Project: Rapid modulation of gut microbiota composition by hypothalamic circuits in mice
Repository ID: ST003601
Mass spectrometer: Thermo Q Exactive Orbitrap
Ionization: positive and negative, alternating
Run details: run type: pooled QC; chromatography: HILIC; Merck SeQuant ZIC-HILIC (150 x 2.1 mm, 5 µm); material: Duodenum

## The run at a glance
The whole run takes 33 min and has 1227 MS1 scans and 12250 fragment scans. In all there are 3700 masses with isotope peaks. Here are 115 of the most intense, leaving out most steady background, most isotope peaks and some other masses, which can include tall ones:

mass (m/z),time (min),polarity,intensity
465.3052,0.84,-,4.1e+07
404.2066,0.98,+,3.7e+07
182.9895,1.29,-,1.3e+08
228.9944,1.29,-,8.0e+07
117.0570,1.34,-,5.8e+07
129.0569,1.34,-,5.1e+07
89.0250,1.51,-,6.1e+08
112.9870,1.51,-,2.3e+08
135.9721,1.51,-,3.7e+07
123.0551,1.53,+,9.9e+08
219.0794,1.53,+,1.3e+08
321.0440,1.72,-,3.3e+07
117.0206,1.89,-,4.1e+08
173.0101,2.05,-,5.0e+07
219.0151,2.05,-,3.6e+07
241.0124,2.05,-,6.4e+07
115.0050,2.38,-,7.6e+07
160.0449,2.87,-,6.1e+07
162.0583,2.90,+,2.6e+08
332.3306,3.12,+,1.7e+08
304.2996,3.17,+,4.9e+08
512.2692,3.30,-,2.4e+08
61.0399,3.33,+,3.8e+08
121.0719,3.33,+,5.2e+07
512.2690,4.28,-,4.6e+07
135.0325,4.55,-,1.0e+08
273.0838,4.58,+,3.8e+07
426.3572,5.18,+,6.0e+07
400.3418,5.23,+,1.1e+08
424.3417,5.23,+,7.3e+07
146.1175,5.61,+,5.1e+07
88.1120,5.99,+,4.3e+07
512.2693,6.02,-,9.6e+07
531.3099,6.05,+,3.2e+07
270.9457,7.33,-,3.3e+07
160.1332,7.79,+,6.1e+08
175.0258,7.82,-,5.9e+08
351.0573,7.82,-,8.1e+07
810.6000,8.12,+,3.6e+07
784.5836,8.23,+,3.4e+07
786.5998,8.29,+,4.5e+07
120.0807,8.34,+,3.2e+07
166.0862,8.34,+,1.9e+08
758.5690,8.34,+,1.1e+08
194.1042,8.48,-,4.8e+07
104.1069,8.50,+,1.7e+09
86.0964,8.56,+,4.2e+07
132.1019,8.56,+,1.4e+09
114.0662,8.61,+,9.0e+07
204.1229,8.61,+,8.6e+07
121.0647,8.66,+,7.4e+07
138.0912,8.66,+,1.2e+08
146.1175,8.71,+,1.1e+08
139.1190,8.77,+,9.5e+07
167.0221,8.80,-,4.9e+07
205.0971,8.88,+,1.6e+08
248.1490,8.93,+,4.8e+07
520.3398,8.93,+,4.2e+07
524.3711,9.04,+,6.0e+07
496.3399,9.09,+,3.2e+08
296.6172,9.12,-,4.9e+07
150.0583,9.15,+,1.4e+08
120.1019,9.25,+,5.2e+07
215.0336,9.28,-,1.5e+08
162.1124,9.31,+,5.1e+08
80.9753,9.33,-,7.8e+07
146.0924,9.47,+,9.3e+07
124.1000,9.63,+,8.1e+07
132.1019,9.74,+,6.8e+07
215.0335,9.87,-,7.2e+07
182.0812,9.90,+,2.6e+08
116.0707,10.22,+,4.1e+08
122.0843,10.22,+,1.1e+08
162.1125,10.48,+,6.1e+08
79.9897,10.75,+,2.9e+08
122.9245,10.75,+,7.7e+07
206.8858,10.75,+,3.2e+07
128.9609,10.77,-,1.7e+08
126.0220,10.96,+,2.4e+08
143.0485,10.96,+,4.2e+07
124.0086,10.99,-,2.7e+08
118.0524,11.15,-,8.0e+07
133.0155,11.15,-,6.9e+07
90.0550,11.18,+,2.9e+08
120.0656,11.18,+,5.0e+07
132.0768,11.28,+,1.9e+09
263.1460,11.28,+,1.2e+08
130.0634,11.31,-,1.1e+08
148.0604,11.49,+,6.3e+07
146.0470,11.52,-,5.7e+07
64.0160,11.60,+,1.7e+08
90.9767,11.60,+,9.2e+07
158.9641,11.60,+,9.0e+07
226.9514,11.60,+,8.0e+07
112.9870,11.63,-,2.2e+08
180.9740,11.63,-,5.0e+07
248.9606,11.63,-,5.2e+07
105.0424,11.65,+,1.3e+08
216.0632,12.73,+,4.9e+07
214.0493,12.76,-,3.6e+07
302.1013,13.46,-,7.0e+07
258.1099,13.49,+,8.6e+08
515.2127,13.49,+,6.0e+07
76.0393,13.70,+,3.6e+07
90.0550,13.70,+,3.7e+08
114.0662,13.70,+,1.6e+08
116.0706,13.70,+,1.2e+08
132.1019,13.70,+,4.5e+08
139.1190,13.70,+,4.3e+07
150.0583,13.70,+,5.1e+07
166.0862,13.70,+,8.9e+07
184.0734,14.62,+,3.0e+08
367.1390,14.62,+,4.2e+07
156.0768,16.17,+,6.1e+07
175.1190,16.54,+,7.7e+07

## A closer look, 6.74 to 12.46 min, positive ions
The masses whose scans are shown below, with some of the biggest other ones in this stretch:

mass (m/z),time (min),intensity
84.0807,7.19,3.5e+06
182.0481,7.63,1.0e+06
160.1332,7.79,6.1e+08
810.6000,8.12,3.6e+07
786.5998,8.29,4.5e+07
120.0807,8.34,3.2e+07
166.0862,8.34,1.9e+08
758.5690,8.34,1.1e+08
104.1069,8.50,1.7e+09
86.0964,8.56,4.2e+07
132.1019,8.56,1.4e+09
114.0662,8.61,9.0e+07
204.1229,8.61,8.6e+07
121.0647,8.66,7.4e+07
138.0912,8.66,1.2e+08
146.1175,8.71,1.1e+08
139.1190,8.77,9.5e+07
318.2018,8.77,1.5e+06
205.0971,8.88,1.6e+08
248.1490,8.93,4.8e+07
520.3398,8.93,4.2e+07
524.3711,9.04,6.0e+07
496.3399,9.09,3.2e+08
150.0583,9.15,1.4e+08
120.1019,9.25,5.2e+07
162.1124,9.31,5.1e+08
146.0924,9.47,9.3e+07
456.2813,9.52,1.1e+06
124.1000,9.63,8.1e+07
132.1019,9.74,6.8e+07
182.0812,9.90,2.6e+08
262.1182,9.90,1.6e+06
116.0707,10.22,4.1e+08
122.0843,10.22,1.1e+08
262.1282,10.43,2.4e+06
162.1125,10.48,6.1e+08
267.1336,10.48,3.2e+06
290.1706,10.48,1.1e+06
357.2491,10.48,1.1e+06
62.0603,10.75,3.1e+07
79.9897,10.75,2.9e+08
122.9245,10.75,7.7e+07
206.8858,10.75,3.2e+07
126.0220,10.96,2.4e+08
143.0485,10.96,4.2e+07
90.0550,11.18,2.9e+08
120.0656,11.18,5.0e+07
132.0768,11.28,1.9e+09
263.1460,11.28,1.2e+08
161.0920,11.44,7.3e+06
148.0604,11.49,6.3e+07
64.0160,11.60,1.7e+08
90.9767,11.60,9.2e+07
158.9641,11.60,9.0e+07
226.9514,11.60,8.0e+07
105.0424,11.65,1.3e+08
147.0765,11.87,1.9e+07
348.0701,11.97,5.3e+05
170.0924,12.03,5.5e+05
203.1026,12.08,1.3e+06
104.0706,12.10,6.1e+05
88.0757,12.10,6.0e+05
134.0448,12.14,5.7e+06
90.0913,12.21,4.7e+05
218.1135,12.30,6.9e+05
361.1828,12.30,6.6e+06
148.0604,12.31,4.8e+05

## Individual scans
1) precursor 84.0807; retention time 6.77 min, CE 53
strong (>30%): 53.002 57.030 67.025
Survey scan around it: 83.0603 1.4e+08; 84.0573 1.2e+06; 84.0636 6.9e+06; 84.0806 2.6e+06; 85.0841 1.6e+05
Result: Best ion formula, uncertain: C5H10N+. The spectrum may be mixed.

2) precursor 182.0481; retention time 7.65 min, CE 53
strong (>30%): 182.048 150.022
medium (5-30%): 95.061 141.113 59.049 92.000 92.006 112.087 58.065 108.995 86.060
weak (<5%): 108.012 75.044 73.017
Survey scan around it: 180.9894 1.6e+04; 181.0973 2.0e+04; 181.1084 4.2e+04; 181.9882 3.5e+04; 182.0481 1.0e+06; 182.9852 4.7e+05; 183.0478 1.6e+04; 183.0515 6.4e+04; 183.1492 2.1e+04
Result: Composition C5H12NO4S+; not identified further. Estimated probability 0.99.
Peak assignments:
- 58.065 C3H8N+ (loss of C2H4O4S)
- 59.049 C3H7O+ (loss of C2H5NO3S)
- 75.044 C3H7O2+ (loss of C2H5NO2S)
- 86.060 C4H8NO+ (loss of CH4O3S)
- 108.012 C2H6NO2S+ (loss of C3H6O2)
- 108.995 C2H5O3S+ (loss of C3H7NO)
- 150.022 C4H8NO3S+ (loss of CH4O)
- 182.048 C5H12NO4S+ precursor
Chance of each structure for C5H11NO4S [M+H]+:
- COC(C)=NCCS(=O)(=O)O (in silico): 0.14
- something else: 0.86

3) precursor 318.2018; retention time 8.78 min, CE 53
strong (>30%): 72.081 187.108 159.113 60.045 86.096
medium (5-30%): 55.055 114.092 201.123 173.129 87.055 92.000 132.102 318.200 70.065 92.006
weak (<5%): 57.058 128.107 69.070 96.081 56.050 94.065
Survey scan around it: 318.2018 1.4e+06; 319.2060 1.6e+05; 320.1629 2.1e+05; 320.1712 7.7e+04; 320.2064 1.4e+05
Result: Ion C14H28N3O5+, likely [M+H]+ of C14H27N3O5; structure open. Estimated probability 0.96. Class: Carboxylic acids and derivatives.
Peak assignments:
- 55.055 C4H7+
- 60.045 C2H6NO+
- 70.065 C4H8N+
- 72.081 C4H10N+
- 86.096 C5H12N+
- 87.055 C3H7N2O+
- 114.092 C6H12NO+
- 128.107 C7H14NO+ (loss of C7H14N2O4)
- 132.102 C6H14NO2+ (loss of C8H14N2O3)
- 159.113 C7H15N2O2+ (loss of C7H13NO3)
- 173.129 C8H17N2O2+ (loss of C6H11NO3)
- 187.108 C8H15N2O3+ (loss of C6H13NO2)
- 201.123 C9H17N2O3+ (loss of C5H11NO2)
- 318.200 C14H28N3O5+ precursor
Chance of each structure for C14H27N3O5 [M+H]+:
- Ser-Val-Leu, CC(C)CC(NC(=O)C(NC(=O)C(N)CO)C(C)C)C(=O)O: 0.12
- Ser-Leu-Val, CC(C)CC(NC(=O)C(N)CO)C(=O)NC(C(=O)O)C(C)C: 0.06
- Ser-Val-Ile, CCC(C)C(NC(=O)C(NC(=O)C(N)CO)C(C)C)C(=O)O: 0.04
- something else: 0.78

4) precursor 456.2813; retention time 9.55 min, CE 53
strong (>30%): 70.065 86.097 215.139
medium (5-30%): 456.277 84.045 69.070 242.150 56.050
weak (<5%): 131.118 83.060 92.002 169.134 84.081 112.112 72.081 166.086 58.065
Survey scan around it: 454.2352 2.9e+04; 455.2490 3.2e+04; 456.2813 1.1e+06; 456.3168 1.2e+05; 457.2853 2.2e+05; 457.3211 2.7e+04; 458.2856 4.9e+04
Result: Composition C21H38N5O6+; not identified further. Estimated probability 1.00. Class: Polypeptides.
Peak assignments:
- 56.050 C3H6N+
- 69.070 C5H9+
- 70.065 C4H8N+
- 83.060 C4H7N2+
- 84.045 C4H6NO+
- 86.097 C5H12N+
- 131.118 C6H15N2O+
- 215.139 C10H19N2O3+
- 242.150 C11H20N3O3+
- 456.277 C21H38N5O6+ precursor

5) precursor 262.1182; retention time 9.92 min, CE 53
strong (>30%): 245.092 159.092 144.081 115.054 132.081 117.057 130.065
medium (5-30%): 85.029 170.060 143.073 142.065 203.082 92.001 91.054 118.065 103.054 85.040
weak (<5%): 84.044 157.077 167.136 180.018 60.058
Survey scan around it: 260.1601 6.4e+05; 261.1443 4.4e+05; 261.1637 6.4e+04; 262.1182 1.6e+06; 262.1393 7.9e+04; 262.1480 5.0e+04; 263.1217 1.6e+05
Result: Putatively Trp-gly (C13H15N3O3, [M+H]+): NC(Cc1c[nH]c2ccccc12)C(=O)NCC(=O)O No standard was run, so an isomer is possible.
Peak assignments:
- 85.040 C3H5N2O+ (loss of C10H11NO2)
- 103.054 C8H7+ (loss of C5H9N3O3)
- 115.054 C9H7+ (loss of C4H9N3O3)
- 117.057 C8H7N+•
- 118.065 C8H8N+ from *c1c[nH]c2ccccc12
- 130.065 C9H8N+ indolylmethyl (quinolinium)
- 132.081 C9H10N+ from *Cc1c[nH]c2ccccc12
- 142.065 C10H8N+ (loss of C3H8N2O3)
- 143.073 C10H9N+•
- 144.081 C10H10N+ (loss of C3H6N2O3)
- 157.077 C10H9N2+ (loss of C3H7NO3)
- 159.092 C10H11N2+ tryptophan immonium
- 170.060 C11H8NO+ (loss of C2H8N2O2)
- 203.082 C11H11N2O2+ (loss of C2H5NO)
- 245.092 C13H13N2O3+ (loss of NH3)

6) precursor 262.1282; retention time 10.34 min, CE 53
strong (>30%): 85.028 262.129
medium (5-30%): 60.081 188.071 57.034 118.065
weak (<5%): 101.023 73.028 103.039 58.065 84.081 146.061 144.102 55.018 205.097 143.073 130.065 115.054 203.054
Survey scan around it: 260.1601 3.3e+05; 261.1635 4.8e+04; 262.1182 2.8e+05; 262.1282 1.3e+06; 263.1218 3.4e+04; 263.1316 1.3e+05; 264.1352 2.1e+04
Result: Level 3: CAR 4:1;O2 | C11H19NO6 | [M+H]+.
Peak assignments:
- 57.034 C3H5O+
- 58.065 C3H8N+
- 60.081 C3H10N+
- 73.028 C3H5O2+ (loss of C8H15NO4)
- 84.081 C5H10N+ (loss of C6H10O6)
- 85.028 C4H5O2+ (loss of C7H15NO4)
- 101.023 C4H5O3+ (loss of C7H15NO3)
- 103.039 C4H7O3+ (loss of C7H13NO3)
- 118.065 C8H8N+
- 146.061 C9H8NO+
- 262.129 C11H20NO6+ precursor

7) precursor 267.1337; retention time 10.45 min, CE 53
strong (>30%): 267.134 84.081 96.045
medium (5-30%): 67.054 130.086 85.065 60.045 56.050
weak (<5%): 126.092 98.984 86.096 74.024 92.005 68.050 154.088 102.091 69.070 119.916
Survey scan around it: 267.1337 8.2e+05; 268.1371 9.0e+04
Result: Ion C13H19N2O4+, likely [M+H]+ of C13H18N2O4; structure open. Estimated probability 0.72.
Peak assignments:
- 56.050 C3H6N+
- 60.045 C2H6NO+
- 67.054 C5H7+
- 84.081 C5H10N+ (loss of C8H9NO4)
- 85.065 C5H9O+ (loss of C8H10N2O3)
- 96.045 C5H6NO+ (loss of C8H13NO3)
- 126.092 C7H12NO+ (loss of C6H7NO3)
- 130.086 C6H12NO2+ (loss of C7H7NO2)
- 267.134 C13H19N2O4+ precursor
Chance of each structure for C13H18N2O4 [M+H]+:
- CC(=O)NC(CCCCn1ccc(=O)cc1)C(=O)O (in silico): 0.12
- CC(=O)NC(CCCC[n+]1cccc(O)c1)C(=O)[O-] (in silico): 0.03
- something else: 0.85

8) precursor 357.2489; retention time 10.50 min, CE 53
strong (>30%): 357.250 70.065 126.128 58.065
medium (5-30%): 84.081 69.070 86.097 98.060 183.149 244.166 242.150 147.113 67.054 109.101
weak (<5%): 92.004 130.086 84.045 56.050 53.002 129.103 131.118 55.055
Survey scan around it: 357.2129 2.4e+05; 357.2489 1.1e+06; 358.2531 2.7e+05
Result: Formula candidates: C17H33N4O4+ 0.13. Low-mass fragments fit 147.113 C6H15N2O2+, 131.118 C6H15N2O+, 130.086 C6H12NO2+, 129.103 C6H13N2O+, 126.128 C8H16N+, 109.101 C8H13+, 98.060 C5H8NO+, 86.097 C5H12N+, 84.081 C5H10N+, 84.045 C4H6NO+, 70.065 C4H8N+, 69.070 C5H9+, 67.054 C5H7+, 58.065 C3H8N+, 56.050 C3H6N+, 55.055 C4H7+. Commonly read as 86.097 (leucine or isoleucine immonium), 84.081 (lysine or pipecolate immonium), 70.065 (proline immonium), though other structures fit.

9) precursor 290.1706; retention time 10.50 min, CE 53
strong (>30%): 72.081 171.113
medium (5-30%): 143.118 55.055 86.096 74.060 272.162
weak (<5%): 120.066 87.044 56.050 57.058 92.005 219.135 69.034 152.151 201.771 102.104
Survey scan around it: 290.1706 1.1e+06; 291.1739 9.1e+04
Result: Tentatively Val-Ala-Thr, CC(NC(=O)C(N)C(C)C)C(=O)NC(C(=O)O)C(C)O or a related isomer (C12H23N3O5, [M+H]+). Estimated probability 0.56.
Peak assignments:
- 55.055 C4H7+
- 56.050 C3H6N+
- 72.081 C4H10N+
- 74.060 C3H8NO+
- 86.096 C5H12N+
- 87.044 C4H7O2+
- 120.066 C4H10NO3+ (loss of C8H14N2O2)
- 143.118 C7H15N2O+ (loss of C5H9NO4)
- 171.113 C8H15N2O2+ (loss of C4H9NO3)
- 272.162 C12H22N3O4+ (loss of H2O)

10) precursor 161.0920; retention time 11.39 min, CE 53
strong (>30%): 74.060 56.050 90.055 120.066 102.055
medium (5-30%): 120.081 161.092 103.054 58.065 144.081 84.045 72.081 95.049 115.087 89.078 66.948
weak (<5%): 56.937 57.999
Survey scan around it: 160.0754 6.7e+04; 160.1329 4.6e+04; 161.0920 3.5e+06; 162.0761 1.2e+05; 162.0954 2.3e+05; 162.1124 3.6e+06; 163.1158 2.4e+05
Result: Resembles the [M+H]+ spectrum of a known compound (CC(=O)NC(C(=O)O)C(C)O, m/z 162.0761); the precursor differs by +HN -O. 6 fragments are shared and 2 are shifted. That gives C6H12N2O3 ([M+H]+). The scaffold is a hypothesis.
Peak assignments:
- 56.050 C3H6N+ (loss of C3H7NO3)
- 74.060 C3H8NO+ (loss of C3H5NO2)
- 84.045 C4H6NO+ (loss of C2H7NO2)
- 102.055 C4H8NO2+ (loss of C2H5NO)
- 115.087 C5H11N2O+ (loss of CH2O2)
- 120.066 C4H10NO3+ (loss of C2H3N)
- 161.092 C6H13N2O3+ precursor

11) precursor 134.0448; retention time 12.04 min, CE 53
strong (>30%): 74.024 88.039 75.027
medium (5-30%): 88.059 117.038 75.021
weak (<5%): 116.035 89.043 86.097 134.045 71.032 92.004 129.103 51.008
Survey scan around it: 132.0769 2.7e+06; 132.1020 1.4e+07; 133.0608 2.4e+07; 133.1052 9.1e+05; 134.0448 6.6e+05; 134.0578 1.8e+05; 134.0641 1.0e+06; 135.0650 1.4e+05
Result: Aspartic acid, NC(CC(=O)O)C(=O)O; C4H7NO4, [M+H]+. No standard was run. Estimated probability 0.98. Class: Carboxylic acids and derivatives.
Peak assignments:
- 74.024 C2H4NO2+ (loss of C2H4O2)
- 88.039 C3H6NO2+ (loss of CH2O2)
- 116.035 C4H6NO3+ (loss of H2O)
- 134.045 C4H8NO4+ precursor
Chance of each structure for C4H7NO4 [M+H]+:
- Aspartic acid, NC(CC(=O)O)C(=O)O: 0.98
- something else: 0.02

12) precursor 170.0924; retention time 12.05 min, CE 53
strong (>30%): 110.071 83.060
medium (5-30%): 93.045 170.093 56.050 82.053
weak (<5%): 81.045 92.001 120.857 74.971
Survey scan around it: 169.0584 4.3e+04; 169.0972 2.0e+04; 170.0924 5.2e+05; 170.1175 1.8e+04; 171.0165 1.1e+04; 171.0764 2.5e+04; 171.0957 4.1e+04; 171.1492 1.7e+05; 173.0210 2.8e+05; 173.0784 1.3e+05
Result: [M+H]+, C7H11N3O2, COC(=O)C(N)Cc1cnc[nH]1, Histidine methyl ester [level 2] Isomers are not excluded.
Peak assignments:
- 56.050 C3H6N+ (loss of C4H6N2O2)
- 81.045 C4H5N2+ from *Cc1cnc[nH]1
- 83.060 C4H7N2+ from *Cc1cnc[nH]1
- 93.045 C5H5N2+ (loss of C2H7NO2)
- 110.071 C5H8N3+ histidine immonium
- 170.093 C7H12N3O2+ precursor

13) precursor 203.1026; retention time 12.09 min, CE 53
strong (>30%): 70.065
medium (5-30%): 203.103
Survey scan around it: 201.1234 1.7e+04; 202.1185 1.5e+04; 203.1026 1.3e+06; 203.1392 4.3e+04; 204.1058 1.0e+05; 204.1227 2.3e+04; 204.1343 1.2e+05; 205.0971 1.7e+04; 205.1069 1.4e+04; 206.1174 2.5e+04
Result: Composition C8H15N2O4+; not identified further. Estimated probability 0.98. Class: Carboxylic acids and derivatives.
Peak assignments:
- 70.065 C4H8N+ (loss of C4H7NO4)
- 203.103 C8H15N2O4+ precursor

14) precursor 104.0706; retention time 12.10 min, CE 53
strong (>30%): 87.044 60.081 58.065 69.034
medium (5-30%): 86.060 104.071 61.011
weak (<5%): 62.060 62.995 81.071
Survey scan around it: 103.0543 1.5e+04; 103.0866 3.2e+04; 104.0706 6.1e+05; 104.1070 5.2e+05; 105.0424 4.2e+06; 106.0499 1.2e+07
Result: Ion C4H10NO2+, likely [M+H]+ of C4H9NO2; structure open. Estimated probability 0.88.
Peak assignments:
- 58.065 C3H8N+ (loss of CH2O2)
- 60.081 C3H10N+ (loss of CO2)
- 62.060 C2H8NO+ (loss of C2H2O)
- 69.034 C4H5O+ (loss of H2O + NH3)
- 86.060 C4H8NO+ (loss of H2O)
- 87.044 C4H7O2+ (loss of NH3)
- 104.071 C4H10NO2+ precursor
Chance of each structure for C4H9NO2 [M+H]+:
- gamma-Aminobutyric acid, NCCCC(=O)O: 0.29
- 3-Aminobutanoic acid, CC(N)CC(=O)O: 0.04
- something else: 0.67

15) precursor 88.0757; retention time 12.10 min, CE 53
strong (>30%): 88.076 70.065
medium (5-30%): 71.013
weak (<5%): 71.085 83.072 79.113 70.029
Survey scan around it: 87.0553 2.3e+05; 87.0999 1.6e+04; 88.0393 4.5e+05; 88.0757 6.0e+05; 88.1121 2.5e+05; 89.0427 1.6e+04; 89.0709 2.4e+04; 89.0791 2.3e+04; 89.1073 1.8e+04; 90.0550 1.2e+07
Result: Ion C4H10NO+, likely [M+H]+ of C4H9NO; structure open. Estimated probability 0.92.
Peak assignments:
- 70.065 C4H8N+ (loss of H2O)
- 88.076 C4H10NO+ precursor
Chance of each structure for C4H9NO [M+H]+:
- 2-(1-Aziridinyl)ethanol, OCCN1CC1: 0.15
- pyrrolidin-3-ol, OC1CCNC1: 0.06
- Morpholine, C1COCCN1: 0.06
- 3-aminobutan-2-one, CC(=O)C(C)N: 0.04
- something else: 0.69

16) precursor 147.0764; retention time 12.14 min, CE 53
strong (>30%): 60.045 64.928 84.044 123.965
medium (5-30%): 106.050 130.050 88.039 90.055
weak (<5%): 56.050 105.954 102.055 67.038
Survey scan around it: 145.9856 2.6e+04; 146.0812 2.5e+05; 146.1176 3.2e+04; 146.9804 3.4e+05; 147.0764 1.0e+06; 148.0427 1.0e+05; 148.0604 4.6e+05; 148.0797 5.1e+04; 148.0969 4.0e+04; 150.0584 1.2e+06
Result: Composition C5H11N2O3+; not identified further. Estimated probability 1.00. Class: Carboxylic acids and derivatives.
Peak assignments:
- 56.050 C3H6N+ (loss of C2H5NO3)
- 60.045 C2H6NO+ (loss of C3H5NO2)
- 84.044 C4H6NO+ (loss of CH5NO2)
- 88.039 C3H6NO2+ (loss of C2H5NO)
- 90.055 C3H8NO2+ (loss of C2H3NO)
- 106.050 C3H8NO3+ (loss of C2H3N)
- 130.050 C5H8NO3+ (loss of NH3)

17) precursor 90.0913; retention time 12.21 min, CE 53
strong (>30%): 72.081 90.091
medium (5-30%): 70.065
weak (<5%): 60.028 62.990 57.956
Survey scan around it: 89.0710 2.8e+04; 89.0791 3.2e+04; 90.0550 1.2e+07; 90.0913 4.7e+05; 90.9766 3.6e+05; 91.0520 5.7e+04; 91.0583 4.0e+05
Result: Ion C4H12NO+, likely [M+H]+ of C4H11NO; structure open. Estimated probability 0.91. Class: Organonitrogen compounds.
Peak assignments:
- 72.081 C4H10N+ (loss of H2O)
- 90.091 C4H12NO+ precursor
Chance of each structure for C4H11NO [M+H]+:
- Dimethylethanolamine, CN(C)CCO: 0.41
- 2-(ethylamino)ethanol, CCNCCO: 0.08
- something else: 0.51

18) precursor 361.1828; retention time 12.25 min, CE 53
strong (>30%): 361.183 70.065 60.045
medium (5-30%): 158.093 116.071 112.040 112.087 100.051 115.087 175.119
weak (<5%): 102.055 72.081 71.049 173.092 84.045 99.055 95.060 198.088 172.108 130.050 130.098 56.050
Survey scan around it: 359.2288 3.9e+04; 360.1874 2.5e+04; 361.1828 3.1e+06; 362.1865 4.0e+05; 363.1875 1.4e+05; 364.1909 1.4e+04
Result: Ion C13H25N6O6+, likely [M+H]+ of C13H24N6O6; structure open. Estimated probability 0.96.
Peak assignments:
- 60.045 C2H6NO+
- 70.065 C4H8N+
- 71.049 C4H7O+
- 72.081 C4H10N+
- 100.051 C3H6N3O+
- 102.055 C4H8NO2+
- 112.040 C5H6NO2+
- 112.087 C5H10N3+
- 115.087 C5H11N2O+
- 116.071 C5H10NO2+
- 158.093 C6H12N3O2+
- 173.092 C7H13N2O3+ (loss of C6H12N4O3)
- 175.119 C6H15N4O2+ (loss of C7H10N2O4)
- 361.183 C13H25N6O6+ precursor

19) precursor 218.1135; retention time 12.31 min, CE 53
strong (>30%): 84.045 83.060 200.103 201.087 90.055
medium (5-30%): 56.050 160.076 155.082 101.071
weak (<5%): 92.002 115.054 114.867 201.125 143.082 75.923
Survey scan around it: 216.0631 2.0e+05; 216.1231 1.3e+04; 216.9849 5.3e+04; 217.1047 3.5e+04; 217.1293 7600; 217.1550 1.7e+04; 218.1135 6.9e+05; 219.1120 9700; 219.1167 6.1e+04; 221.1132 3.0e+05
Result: Ion C8H16N3O4+, likely [M+H]+ of C8H15N3O4; structure open. Estimated probability 0.96. Class: Carboxylic acids and derivatives.
Peak assignments:
- 56.050 C3H6N+ (loss of C5H10N2O4)
- 83.060 C4H7N2+ (loss of C4H9NO4)
- 84.045 C4H6NO+ (loss of C4H10N2O3)
- 90.055 C3H8NO2+ (loss of C5H8N2O2)
- 101.071 C4H9N2O+ (loss of C4H7NO3)
- 143.082 C6H11N2O2+ (loss of C2H5NO2)
- 155.082 C7H11N2O2+ (loss of CH5NO2)
- 200.103 C8H14N3O3+ (loss of H2O)
- 201.087 C8H13N2O4+ (loss of NH3)
Chance of each structure for C8H15N3O4 [M+H]+:
- H-Gln-Ala-OH, CC(NC(=O)C(N)CCC(N)=O)C(=O)O: 0.52
- something else: 0.48

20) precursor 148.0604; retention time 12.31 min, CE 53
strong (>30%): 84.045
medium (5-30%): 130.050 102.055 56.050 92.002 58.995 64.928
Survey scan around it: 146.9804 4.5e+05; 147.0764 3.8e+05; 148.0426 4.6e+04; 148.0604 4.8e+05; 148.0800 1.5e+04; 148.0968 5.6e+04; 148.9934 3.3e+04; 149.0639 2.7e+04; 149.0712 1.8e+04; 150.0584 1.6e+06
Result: glutamic acid, NC(CCC(=O)O)C(=O)O; C5H9NO4, [M+H]+. No standard was run. Estimated probability 0.91.
Peak assignments:
- 56.050 C3H6N+ (loss of C2H4O4)
- 84.045 C4H6NO+ (loss of CH2O2 + H2O)
- 102.055 C4H8NO2+ (loss of CH2O2)
- 130.050 C5H8NO3+ (loss of H2O)
Chance of each structure for C5H9NO4 [M+H]+:
- glutamic acid, NC(CCC(=O)O)C(=O)O: 0.91
- something else: 0.09

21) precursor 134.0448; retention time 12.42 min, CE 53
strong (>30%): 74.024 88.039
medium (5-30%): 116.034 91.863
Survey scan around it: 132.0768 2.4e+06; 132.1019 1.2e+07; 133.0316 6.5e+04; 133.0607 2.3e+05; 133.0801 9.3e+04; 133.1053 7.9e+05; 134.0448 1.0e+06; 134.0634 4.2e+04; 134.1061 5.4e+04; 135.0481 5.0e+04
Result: Aspartic acid, NC(CC(=O)O)C(=O)O; C4H7NO4, [M+H]+. No standard was run. Estimated probability 0.97. Class: Carboxylic acids and derivatives.
Peak assignments:
- 74.024 C2H4NO2+ (loss of C2H4O2)
- 88.039 C3H6NO2+ (loss of CH2O2)
- 116.034 C4H6NO3+ (loss of H2O)
Chance of each structure for C4H7NO4 [M+H]+:
- Aspartic acid, NC(CC(=O)O)C(=O)O: 0.97
- something else: 0.03

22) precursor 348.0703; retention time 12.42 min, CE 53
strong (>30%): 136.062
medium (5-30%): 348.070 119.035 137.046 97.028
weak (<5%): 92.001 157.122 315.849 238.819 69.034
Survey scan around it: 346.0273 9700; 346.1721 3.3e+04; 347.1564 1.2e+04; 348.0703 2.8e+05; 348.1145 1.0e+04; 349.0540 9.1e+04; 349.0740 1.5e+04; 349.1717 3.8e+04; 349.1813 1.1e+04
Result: adenosine 5'-monophosphate, C10H14N5O7P, [M+H]+, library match (level 2). SMILES OP(=O)(O)OCC1OC(n2cnc3c(N)ncnc32)C(O)C1O Alternative with the same formula: 2'-Deoxyguanosine 5'-monophosphate (Nc1nc(=O)c2ncn(C3CC(O)C(COP(=O)(O)O)O3)c2[nH]1).
Peak assignments:
- 69.034 C4H5O+
- 97.028 C5H5O2+
- 119.035 C5H3N4+
- 136.062 C5H6N5+
- 137.046 C5H5N4O+
- 348.070 C10H15N5O7P+ precursor

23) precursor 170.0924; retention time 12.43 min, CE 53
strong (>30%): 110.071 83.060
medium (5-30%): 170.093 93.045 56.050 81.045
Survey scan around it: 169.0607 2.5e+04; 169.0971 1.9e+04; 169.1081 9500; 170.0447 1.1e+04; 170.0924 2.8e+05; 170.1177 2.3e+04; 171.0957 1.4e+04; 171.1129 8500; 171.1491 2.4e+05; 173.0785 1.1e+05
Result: Neutral formula C7H11N3O2 ([M+H]+); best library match Histidine methyl ester, SMILES COC(=O)C(N)Cc1cnc[nH]1. Compound class: Carboxylic acids and derivatives.
Peak assignments:
- 56.050 C3H6N+ (loss of C4H6N2O2)
- 81.045 C4H5N2+ from *Cc1cnc[nH]1
- 83.060 C4H7N2+ from *Cc1cnc[nH]1
- 93.045 C5H5N2+ (loss of C2H7NO2)
- 110.071 C5H8N3+ histidine immonium
- 170.093 C7H12N3O2+ precursor

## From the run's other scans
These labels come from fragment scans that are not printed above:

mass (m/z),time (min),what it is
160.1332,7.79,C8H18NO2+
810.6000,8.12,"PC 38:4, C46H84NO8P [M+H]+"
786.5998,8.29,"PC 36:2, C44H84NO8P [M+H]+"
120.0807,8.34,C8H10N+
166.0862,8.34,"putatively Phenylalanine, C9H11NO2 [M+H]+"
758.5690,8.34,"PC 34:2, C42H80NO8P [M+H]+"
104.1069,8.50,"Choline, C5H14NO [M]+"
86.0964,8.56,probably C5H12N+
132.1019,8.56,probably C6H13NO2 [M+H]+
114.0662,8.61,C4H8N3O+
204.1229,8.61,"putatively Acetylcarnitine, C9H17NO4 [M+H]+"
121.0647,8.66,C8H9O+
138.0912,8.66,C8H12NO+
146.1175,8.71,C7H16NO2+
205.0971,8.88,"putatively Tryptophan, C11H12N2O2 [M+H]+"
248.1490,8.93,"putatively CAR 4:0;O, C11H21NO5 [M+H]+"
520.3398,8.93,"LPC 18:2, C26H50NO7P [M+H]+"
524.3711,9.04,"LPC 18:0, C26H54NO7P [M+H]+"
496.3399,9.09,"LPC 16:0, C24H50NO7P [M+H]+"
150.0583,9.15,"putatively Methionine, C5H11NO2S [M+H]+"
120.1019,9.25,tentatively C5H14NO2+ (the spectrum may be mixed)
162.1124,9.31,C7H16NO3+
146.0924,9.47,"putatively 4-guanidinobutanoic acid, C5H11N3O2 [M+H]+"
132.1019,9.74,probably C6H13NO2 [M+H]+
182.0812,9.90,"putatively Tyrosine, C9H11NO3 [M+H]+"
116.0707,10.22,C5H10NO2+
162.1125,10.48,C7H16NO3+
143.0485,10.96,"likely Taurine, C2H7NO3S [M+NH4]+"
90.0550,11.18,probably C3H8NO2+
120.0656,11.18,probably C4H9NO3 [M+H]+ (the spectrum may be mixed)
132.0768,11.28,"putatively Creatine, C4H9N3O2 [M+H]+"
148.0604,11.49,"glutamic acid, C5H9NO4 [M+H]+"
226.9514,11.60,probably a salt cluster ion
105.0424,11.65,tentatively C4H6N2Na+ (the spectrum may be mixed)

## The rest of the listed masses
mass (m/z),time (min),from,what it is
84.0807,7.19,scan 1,tentatively C5H10N+ (the spectrum may be mixed)
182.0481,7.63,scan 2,C5H12NO4S+
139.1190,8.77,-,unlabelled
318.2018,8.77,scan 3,probably C14H27N3O5 [M+H]+
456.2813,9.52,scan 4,C21H38N5O6+
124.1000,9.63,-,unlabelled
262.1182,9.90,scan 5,"putatively Trp-gly, C13H15N3O3 [M+H]+"
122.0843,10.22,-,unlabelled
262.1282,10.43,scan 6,"CAR 4:1;O2, C11H19NO6 [M+H]+"
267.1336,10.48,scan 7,probably C13H18N2O4 [M+H]+
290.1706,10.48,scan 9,"tentatively Val-Ala-Thr or an isomer, C12H23N3O5 [M+H]+"
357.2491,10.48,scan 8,unlabelled
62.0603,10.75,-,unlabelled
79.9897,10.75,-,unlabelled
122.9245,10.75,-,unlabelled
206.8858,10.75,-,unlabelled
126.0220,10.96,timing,probably [M+H]+ of the molecule that gives 143.0485 (likely Taurine)
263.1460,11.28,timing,probably [2M+H]+ of the molecule that gives 132.0768 (putatively Creatine)
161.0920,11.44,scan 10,probably C6H12N2O3 [M+H]+
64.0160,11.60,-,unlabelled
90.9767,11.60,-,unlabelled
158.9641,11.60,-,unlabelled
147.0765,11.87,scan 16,C5H11N2O3+
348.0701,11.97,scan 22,"putatively adenosine 5'-monophosphate or an isomer, C10H14N5O7P [M+H]+"
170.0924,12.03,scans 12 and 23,"putatively Histidine methyl ester, C7H11N3O2 [M+H]+"
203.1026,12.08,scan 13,C8H15N2O4+
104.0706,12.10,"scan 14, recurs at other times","probably C4H9NO2 [M+H]+ (perhaps background, or a peak's tail)"
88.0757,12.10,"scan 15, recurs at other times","probably C4H9NO [M+H]+ (perhaps background, or a peak's tail)"
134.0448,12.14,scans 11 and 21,"Aspartic acid, C4H7NO4 [M+H]+"
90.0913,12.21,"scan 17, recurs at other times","probably C4H11NO [M+H]+ (perhaps background, or a peak's tail)"
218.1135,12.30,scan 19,probably C8H15N3O4 [M+H]+
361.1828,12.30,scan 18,probably C13H24N6O6 [M+H]+
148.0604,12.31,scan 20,"glutamic acid, C5H9NO4 [M+H]+"

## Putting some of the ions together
- At 10.96 min, 2 masses probably come from one molecule, likely Taurine (C2H7NO3S): 143.0485 [M+NH4]+ and 126.0220 [M+H]+.
- At 11.28 min, 2 masses probably come from one molecule, putatively Creatine (C4H9N3O2): 132.0768 [M+H]+ and 263.1460 [2M+H]+.